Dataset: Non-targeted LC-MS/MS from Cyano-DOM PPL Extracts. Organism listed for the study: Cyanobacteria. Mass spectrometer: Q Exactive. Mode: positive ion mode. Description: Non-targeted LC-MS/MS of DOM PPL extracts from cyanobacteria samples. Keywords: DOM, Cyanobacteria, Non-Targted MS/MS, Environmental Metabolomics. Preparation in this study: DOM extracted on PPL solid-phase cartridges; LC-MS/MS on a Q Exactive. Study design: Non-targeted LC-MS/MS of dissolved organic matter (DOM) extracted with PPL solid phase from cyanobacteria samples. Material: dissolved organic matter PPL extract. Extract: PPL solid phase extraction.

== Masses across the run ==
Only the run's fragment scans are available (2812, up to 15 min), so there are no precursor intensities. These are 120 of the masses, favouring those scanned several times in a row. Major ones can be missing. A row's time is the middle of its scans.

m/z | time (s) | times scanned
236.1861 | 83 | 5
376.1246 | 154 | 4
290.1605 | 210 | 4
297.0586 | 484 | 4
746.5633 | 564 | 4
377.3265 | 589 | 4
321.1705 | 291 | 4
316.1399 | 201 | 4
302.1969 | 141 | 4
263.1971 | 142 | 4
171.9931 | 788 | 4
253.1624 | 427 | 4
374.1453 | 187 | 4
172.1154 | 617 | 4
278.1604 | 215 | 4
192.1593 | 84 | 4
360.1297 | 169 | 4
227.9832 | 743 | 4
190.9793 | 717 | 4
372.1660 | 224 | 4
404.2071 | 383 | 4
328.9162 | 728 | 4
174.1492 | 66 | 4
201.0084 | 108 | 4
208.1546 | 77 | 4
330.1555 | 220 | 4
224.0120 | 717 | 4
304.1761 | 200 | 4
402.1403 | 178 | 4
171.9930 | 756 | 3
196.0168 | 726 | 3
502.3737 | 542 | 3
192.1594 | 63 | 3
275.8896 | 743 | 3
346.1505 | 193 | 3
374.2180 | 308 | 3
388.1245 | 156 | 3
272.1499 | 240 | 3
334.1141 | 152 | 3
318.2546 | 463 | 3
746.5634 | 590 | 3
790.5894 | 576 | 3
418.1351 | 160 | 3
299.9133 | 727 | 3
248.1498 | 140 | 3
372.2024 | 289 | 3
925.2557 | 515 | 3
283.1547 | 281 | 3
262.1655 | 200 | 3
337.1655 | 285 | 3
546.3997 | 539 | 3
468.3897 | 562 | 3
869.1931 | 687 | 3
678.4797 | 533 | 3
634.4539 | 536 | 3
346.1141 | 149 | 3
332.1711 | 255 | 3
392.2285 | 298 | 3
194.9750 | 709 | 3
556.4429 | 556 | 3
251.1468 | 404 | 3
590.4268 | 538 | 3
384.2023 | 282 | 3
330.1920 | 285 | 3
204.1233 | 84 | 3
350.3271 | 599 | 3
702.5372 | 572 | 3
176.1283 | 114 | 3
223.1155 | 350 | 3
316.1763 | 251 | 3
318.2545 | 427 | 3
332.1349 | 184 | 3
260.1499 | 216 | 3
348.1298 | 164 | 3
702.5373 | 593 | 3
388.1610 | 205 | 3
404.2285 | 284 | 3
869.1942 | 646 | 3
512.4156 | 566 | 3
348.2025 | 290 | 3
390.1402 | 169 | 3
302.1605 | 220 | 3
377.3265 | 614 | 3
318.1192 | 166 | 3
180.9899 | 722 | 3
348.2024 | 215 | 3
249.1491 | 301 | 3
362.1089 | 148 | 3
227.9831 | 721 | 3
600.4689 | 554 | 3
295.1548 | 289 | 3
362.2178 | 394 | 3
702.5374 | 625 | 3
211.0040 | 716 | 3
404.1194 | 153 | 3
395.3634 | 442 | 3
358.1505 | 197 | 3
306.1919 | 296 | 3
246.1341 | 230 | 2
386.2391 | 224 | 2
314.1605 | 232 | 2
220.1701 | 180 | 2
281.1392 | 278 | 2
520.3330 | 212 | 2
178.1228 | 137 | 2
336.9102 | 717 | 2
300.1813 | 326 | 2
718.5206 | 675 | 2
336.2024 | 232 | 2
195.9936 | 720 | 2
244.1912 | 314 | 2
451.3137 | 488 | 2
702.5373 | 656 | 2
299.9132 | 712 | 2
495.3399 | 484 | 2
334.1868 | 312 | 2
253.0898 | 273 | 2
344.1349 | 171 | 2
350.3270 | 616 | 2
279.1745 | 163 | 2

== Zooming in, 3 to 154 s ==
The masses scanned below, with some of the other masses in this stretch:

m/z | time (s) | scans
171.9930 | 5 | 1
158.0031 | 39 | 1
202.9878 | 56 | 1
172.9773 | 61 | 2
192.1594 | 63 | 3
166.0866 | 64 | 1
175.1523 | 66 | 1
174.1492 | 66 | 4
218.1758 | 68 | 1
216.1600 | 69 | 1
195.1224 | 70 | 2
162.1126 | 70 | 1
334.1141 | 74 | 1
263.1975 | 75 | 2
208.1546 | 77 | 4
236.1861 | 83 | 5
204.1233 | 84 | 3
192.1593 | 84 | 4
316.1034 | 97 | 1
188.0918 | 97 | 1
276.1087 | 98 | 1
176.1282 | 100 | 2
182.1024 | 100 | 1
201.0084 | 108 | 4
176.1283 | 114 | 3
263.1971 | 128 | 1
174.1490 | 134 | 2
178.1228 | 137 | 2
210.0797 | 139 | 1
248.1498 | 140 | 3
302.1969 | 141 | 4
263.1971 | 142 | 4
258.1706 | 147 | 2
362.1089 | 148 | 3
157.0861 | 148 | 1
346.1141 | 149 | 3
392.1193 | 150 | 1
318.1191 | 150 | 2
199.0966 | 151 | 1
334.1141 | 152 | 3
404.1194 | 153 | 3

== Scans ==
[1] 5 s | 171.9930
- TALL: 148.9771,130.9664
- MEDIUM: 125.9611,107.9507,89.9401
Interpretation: Reads as inorganic or metal-containing ion. (p = 0.80)

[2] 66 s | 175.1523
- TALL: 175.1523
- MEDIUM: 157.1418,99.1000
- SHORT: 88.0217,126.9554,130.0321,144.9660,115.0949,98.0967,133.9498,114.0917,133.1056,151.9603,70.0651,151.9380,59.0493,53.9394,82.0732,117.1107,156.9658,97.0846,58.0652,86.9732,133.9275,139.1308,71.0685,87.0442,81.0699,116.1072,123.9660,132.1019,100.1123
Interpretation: Ion formula C9H20NO2+; adduct and structure open. The selected precursor is its M+1 isotope peak.

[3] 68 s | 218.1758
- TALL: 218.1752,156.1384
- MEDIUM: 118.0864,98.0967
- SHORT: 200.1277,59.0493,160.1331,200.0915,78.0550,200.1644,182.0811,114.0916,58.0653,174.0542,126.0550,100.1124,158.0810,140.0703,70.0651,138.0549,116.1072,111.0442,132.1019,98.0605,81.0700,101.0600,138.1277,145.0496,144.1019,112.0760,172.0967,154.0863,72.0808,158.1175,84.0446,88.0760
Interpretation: Ion C11H24NO3+, likely [M+H]+ of C11H23NO3; structure open. (p = 0.97).
Peak assignments: 58.0653: C3H8N+; 59.0493: C3H7O+; 70.0651: C4H8N+; 72.0808: C4H10N+; 78.0550: C2H8NO2+; 81.0700: C6H9+; 84.0446: C4H6NO+; 88.0760: C4H10NO+; 98.0605: C5H8NO+; 98.0967: C6H12N+; 100.1124: C6H14N+; 101.0600: C5H9O2+; 111.0442: C6H7O2+; 112.0760: C6H10NO+; 114.0916: C6H12NO+; 116.1072: C6H14NO+; 118.0864: C5H12NO2+; 132.1019: C6H14NO2+ loss of C5H10O; 138.1277: C9H16N+; 144.1019: C7H14NO2+ loss of C4H10O; 156.1384: C9H18NO+ loss of C2H6O2; 158.1175: C8H16NO2+ loss of C3H8O; 160.1331: C8H18NO2+ loss of C3H6O; 200.1644: C11H22NO2+ loss of H2O; 218.1752: C11H24NO3+ precursor

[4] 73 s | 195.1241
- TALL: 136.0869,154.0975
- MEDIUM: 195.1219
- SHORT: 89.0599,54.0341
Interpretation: Ion formula C9H15N4O+; adduct and structure open. (p = 0.96).
Peak assignments: 54.0341: C3H4N+; 136.0869: C7H10N3+ loss of C2H5NO; 154.0975: C7H12N3O+ loss of C2H3N; 195.1219: C9H15N4O+ precursor

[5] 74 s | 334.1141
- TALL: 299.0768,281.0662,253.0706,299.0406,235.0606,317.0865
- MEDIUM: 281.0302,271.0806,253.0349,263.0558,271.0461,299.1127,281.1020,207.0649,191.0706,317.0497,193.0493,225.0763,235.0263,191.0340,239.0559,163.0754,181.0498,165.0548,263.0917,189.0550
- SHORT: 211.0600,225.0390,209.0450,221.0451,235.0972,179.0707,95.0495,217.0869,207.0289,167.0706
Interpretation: Ion C13H20NO9+, likely [M+NH4]+ of C13H16O9; structure open. (p = 0.83).
Peak assignments: 95.0495: C6H7O+; 163.0754: C10H11O2+; 165.0548: C9H9O3+; 167.0706: C9H11O3+; 179.0707: C10H11O3+; 181.0498: C9H9O4+; 189.0550: C11H9O3+; 191.0340: C10H7O4+; 191.0706: C11H11O3+; 193.0493: C10H9O4+; 207.0289: C10H7O5+; 207.0649: C11H11O4+; 209.0450: C10H9O5+; 211.0600: C10H11O5+; 221.0451: C11H9O5+; 225.0390: C10H9O6+; 225.0763: C11H13O5+; 235.0606: C12H11O5+; 239.0559: C11H11O6+; 253.0349: C11H9O7+; 253.0706: C12H13O6+; 263.0558: C13H11O6+; 271.0461: C11H11O8+; 271.0806: C12H15O7+ loss of CH5NO2; 281.0662: C13H13O7+ loss of 2 H2O + NH3; 299.0768: C13H15O8+ loss of H2O + NH3; 317.0865: C13H17O9+ loss of NH3

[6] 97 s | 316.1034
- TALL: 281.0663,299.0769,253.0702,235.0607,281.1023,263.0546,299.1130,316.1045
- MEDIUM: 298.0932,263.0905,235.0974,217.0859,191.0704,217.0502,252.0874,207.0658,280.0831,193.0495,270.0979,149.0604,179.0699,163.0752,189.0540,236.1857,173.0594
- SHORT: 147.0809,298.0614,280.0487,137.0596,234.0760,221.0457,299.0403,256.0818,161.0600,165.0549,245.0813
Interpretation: Ion formula C13H18NO8+; adduct and structure open. (p = 0.91).
Peak assignments: 137.0596: C8H9O2+; 147.0809: C10H11O+; 149.0604: C9H9O2+; 161.0600: C10H9O2+; 163.0752: C10H11O2+; 165.0549: C9H9O3+; 173.0594: C11H9O2+; 179.0699: C10H11O3+; 189.0540: C11H9O3+; 191.0704: C11H11O3+; 193.0495: C10H9O4+; 207.0658: C11H11O4+; 217.0502: C12H9O4+; 221.0457: C11H9O5+; 234.0760: C12H12NO4+; 235.0607: C12H11O5+; 252.0874: C12H14NO5+ loss of CH2O2 + H2O; 253.0702: C12H13O6+ loss of CH5NO2; 256.0818: C11H14NO6+ loss of C2H4O2; 263.0546: C13H11O6+ loss of 2 H2O + NH3; 270.0979: C12H16NO6+ loss of CH2O2; 280.0831: C13H14NO6+ loss of 2 H2O; 281.0663: C13H13O7+ loss of H2O + NH3; 298.0932: C13H16NO7+ loss of H2O; 299.0769: C13H15O8+ loss of NH3; 316.1045: C13H18NO8+ precursor

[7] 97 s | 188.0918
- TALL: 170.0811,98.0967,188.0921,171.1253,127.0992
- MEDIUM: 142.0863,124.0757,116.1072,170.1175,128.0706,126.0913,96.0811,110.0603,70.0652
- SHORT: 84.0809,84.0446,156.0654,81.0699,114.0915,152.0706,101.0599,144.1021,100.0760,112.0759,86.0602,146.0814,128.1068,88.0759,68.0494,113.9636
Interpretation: Ion C8H14NO4+, likely [M+H]+ of C8H13NO4; structure open. (p = 0.84).
Peak assignments: 68.0494: C4H6N+; 70.0652: C4H8N+; 81.0699: C6H9+; 84.0446: C4H6NO+; 84.0809: C5H10N+; 86.0602: C4H8NO+; 88.0759: C4H10NO+; 96.0811: C6H10N+ loss of C2H4O4; 98.0967: C6H12N+ loss of C2H2O4; 100.0760: C5H10NO+ loss of C3H4O3; 101.0599: C5H9O2+ loss of C3H5NO2; 110.0603: C6H8NO+ loss of C2H6O3; 112.0759: C6H10NO+ loss of C2H4O3; 114.0915: C6H12NO+ loss of C2H2O3; 116.1072: C6H14NO+ loss of C2O3; 124.0757: C7H10NO+ loss of CH2O2 + H2O; 126.0913: C7H12NO+ loss of CH2O3; 128.0706: C6H10NO2+ loss of C2H4O2; 142.0863: C7H12NO2+ loss of CH2O2; 144.1021: C7H14NO2+ loss of CO2; 146.0814: C6H12NO3+ loss of C2H2O; 152.0706: C8H10NO2+ loss of 2 H2O; 156.0654: C7H10NO3+ loss of CH4O; 170.0811: C8H12NO3+ loss of H2O; 188.0921: C8H14NO4+ precursor

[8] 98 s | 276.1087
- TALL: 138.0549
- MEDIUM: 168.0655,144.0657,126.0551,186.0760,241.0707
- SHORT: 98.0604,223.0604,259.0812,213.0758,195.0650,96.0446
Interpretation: [M+H-H2O]+ of C11H19NO8, probably N-Acetylmuramic Acid, CC(=O)NC1C(O)OC(CO)C(O)C1OC(C)C(=O)O. (p = 0.76). Likely class: Organooxygen compounds.
Candidates, with the chance of each: 0.76 N-Acetylmuramic Acid, CC(=O)NC1C(O)OC(CO)C(O)C1OC(C)C(=O)O as [M+H-H2O]+; 0.13 CC(O)=NC1C2OCC(O2)C(O)C1OC(C)C(=O)O as [M+H]+; 0.11 none of these
Peak assignments: 96.0446: C5H6NO+; 98.0604: C5H8NO+; 126.0551: C6H8NO2+; 138.0549: C7H8NO2+; 144.0657: C6H10NO3+; 168.0655: C8H10NO3+; 186.0760: C8H12NO4+ loss of C3H6O3; 195.0650: C10H11O4+; 213.0758: C10H13O5+ loss of CH5NO2; 223.0604: C11H11O5+ loss of 2 H2O + NH3; 241.0707: C11H13O6+ loss of H2O + NH3; 259.0812: C11H15O7+ loss of NH3

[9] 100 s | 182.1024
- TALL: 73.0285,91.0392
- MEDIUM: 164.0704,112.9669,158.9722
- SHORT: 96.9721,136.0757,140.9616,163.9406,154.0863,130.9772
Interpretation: Tentative composition C6H16NO5+. (p = 0.81).
Peak assignments: 73.0285: C3H5O2+; 91.0392: C3H7O3+ loss of C3H9NO2

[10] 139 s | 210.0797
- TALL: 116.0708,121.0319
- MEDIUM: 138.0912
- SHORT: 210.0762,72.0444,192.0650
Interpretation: Ion C7H16NO4S+, likely [M+H]+ of C7H15NO4S; structure open. (p = 0.95).
Peak assignments: 72.0444: C3H6NO+; 116.0708: C5H10NO2+ loss of C2H6O2S; 121.0319: C4H9O2S+ loss of C3H7NO2

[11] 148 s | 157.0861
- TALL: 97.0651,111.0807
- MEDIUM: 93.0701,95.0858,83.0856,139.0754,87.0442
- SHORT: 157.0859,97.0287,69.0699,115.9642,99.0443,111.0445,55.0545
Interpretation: Ion formula C8H13O3+; adduct and structure open. (p = 1.00).
Peak assignments: 55.0545: C4H7+; 69.0699: C5H9+ loss of C3H4O3; 83.0856: C6H11+ loss of C2H2O3; 87.0442: C4H7O2+ loss of C4H6O; 93.0701: C7H9+ loss of CH2O2 + H2O; 95.0858: C7H11+ loss of CH2O3; 97.0287: C5H5O2+ loss of C3H8O; 97.0651: C6H9O+ loss of C2H4O2; 99.0443: C5H7O2+ loss of C3H6O; 111.0445: C6H7O2+ loss of C2H6O; 111.0807: C7H11O+ loss of CH2O2; 139.0754: C8H11O2+ loss of H2O; 157.0859: C8H13O3+ precursor

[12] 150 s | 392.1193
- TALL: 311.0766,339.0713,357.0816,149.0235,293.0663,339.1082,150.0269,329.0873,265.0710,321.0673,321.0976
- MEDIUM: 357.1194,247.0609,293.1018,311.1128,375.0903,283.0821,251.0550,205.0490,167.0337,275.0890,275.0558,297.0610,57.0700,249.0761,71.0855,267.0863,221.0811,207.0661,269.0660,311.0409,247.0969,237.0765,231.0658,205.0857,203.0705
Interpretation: Ion formula C15H22NO11+; adduct and structure open. (p = 0.95).
Peak assignments: 57.0700: C4H9+; 71.0855: C5H11+; 149.0235: C8H5O3+; 167.0337: C8H7O4+; 203.0705: C12H11O3+; 205.0490: C11H9O4+; 205.0857: C12H13O3+; 207.0661: C11H11O4+; 221.0811: C12H13O4+; 231.0658: C13H11O4+; 237.0765: C12H13O5+; 247.0609: C13H11O5+; 247.0969: C14H15O4+; 249.0761: C13H13O5+; 251.0550: C12H11O6+; 265.0710: C13H13O6+; 267.0863: C13H15O6+; 269.0660: C12H13O7+; 275.0558: C14H11O6+; 283.0821: C13H15O7+; 293.0663: C14H13O7+; 297.0610: C13H13O8+; 311.0409: C13H11O9+; 311.0766: C14H15O8+; 321.0673: C11H15NO10+•; 329.0873: C14H17O9+ loss of CH5NO2; 339.0713: C15H15O9+ loss of 2 H2O + NH3; 357.0816: C15H17O10+ loss of H2O + NH3; 375.0903: C15H19O11+ loss of NH3

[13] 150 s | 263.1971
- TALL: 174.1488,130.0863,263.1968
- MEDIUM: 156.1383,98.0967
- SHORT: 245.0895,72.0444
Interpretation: Ion C12H27N2O4+, likely [M+H]+ of C12H26N2O4; structure open. (p = 0.98).
Peak assignments: 72.0444: C3H6NO+; 98.0967: C6H12N+; 130.0863: C6H12NO2+; 156.1383: C9H18NO+; 174.1488: C9H20NO2+ loss of C3H7NO2; 263.1968: C12H27N2O4+ precursor

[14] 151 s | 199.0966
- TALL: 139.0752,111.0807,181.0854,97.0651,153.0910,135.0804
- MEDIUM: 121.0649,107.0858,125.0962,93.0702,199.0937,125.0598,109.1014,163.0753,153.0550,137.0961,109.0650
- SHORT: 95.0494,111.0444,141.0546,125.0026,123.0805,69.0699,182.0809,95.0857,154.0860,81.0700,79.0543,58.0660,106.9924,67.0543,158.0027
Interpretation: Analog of Hydroxyphenyllactic acid (O=C(O)C(O)Cc1ccc(O)cc1); mass difference +16.0313, +CH4. 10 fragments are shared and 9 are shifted. Likely C10H14O4, observed as [M+H]+. The link is tentative.
Peak assignments: 67.0543: C5H7+; 79.0543: C6H7+; 81.0700: C6H9+; 93.0702: C7H9+; 95.0494: C6H7O+; 95.0857: C7H11+; 97.0651: C6H9O+; 107.0858: C8H11+ loss of C2H4O4; 109.0650: C7H9O+ loss of C3H6O3; 109.1014: C8H13+ loss of C2H2O4; 111.0807: C7H11O+ loss of C3H4O3; 121.0649: C8H9O+ loss of C2H6O3; 123.0805: C8H11O+ loss of C2H4O3; 125.0962: C8H13O+ loss of C2H2O3; 135.0804: C9H11O+ loss of CH2O2 + H2O; 137.0961: C9H13O+ loss of CH2O3; 139.0752: C8H11O2+ loss of C2H4O2; 153.0910: C9H13O2+ loss of CH2O2; 163.0753: C10H11O2+ loss of 2 H2O; 181.0854: C10H13O3+ loss of H2O

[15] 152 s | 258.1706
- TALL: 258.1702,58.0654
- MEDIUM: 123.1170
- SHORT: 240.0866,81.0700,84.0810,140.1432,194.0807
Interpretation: Ion C13H24NO4+, likely [M+H]+ of C13H23NO4; structure open. (p = 0.97).
Candidates for C13H23NO4 [M+H]+, with the chance of each: 0.39 4-oxo-4-(2,2,6,6-tetramethylpiperidin-4-yl)oxybutanoic acid, CC1(C)CC(OC(=O)CCC(=O)O)CC(C)(C)N1; 0.07 COC(=O)CC(=O)OC1CC(C)(C)NC(C)(C)C1; 0.54 none of these
Peak assignments: 58.0654: C3H8N+; 81.0700: C6H9+; 84.0810: C5H10N+; 123.1170: C9H15+; 140.1432: C9H18N+; 258.1702: C13H24NO4+ precursor

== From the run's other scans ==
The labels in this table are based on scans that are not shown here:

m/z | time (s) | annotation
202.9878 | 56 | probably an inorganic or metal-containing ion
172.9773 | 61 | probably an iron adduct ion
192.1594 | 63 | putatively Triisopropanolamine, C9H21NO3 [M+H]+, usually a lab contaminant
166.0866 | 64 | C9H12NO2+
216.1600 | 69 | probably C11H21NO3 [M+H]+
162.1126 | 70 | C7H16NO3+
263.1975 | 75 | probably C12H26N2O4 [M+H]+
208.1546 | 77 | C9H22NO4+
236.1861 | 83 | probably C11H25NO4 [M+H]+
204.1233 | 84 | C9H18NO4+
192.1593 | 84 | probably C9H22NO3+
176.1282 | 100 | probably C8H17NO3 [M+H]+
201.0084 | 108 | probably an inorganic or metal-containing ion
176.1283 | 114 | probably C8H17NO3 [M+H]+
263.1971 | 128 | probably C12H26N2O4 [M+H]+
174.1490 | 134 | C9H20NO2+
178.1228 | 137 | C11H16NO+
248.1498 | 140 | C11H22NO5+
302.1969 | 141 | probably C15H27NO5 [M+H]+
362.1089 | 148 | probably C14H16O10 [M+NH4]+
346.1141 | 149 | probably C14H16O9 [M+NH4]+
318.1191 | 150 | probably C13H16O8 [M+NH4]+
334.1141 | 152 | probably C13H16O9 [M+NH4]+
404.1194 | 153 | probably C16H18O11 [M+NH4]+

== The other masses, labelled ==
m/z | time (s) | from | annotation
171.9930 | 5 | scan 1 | probably an inorganic or metal-containing ion
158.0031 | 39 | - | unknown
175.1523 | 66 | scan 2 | perhaps an isotope peak of C9H20NO2+
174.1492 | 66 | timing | probably [M+H-H2O]+ of the molecule that gives 192.1594 (putatively Triisopropanolamine), usually a lab contaminant
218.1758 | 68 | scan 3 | probably C11H23NO3 [M+H]+
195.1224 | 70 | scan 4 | C9H15N4O+
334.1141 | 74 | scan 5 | probably C13H16O9 [M+NH4]+
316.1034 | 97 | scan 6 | C13H18NO8+
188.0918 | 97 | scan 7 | probably C8H13NO4 [M+H]+
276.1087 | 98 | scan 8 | likely N-Acetylmuramic Acid, C11H19NO8 [M+H-H2O]+
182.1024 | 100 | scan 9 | tentatively C6H16NO5+
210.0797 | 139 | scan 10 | probably C7H15NO4S [M+H]+
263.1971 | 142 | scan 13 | probably C12H26N2O4 [M+H]+
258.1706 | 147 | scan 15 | probably C13H23NO4 [M+H]+
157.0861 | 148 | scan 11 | C8H13O3+
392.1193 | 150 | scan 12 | C15H22NO11+
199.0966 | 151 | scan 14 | probably C10H14O4 [M+H]+

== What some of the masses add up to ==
- At 63 s, 2 masses probably come from one molecule, putatively Triisopropanolamine (C9H21NO3), usually a lab contaminant: 192.1594 [M+H]+ and 174.1492 [M+H-H2O]+.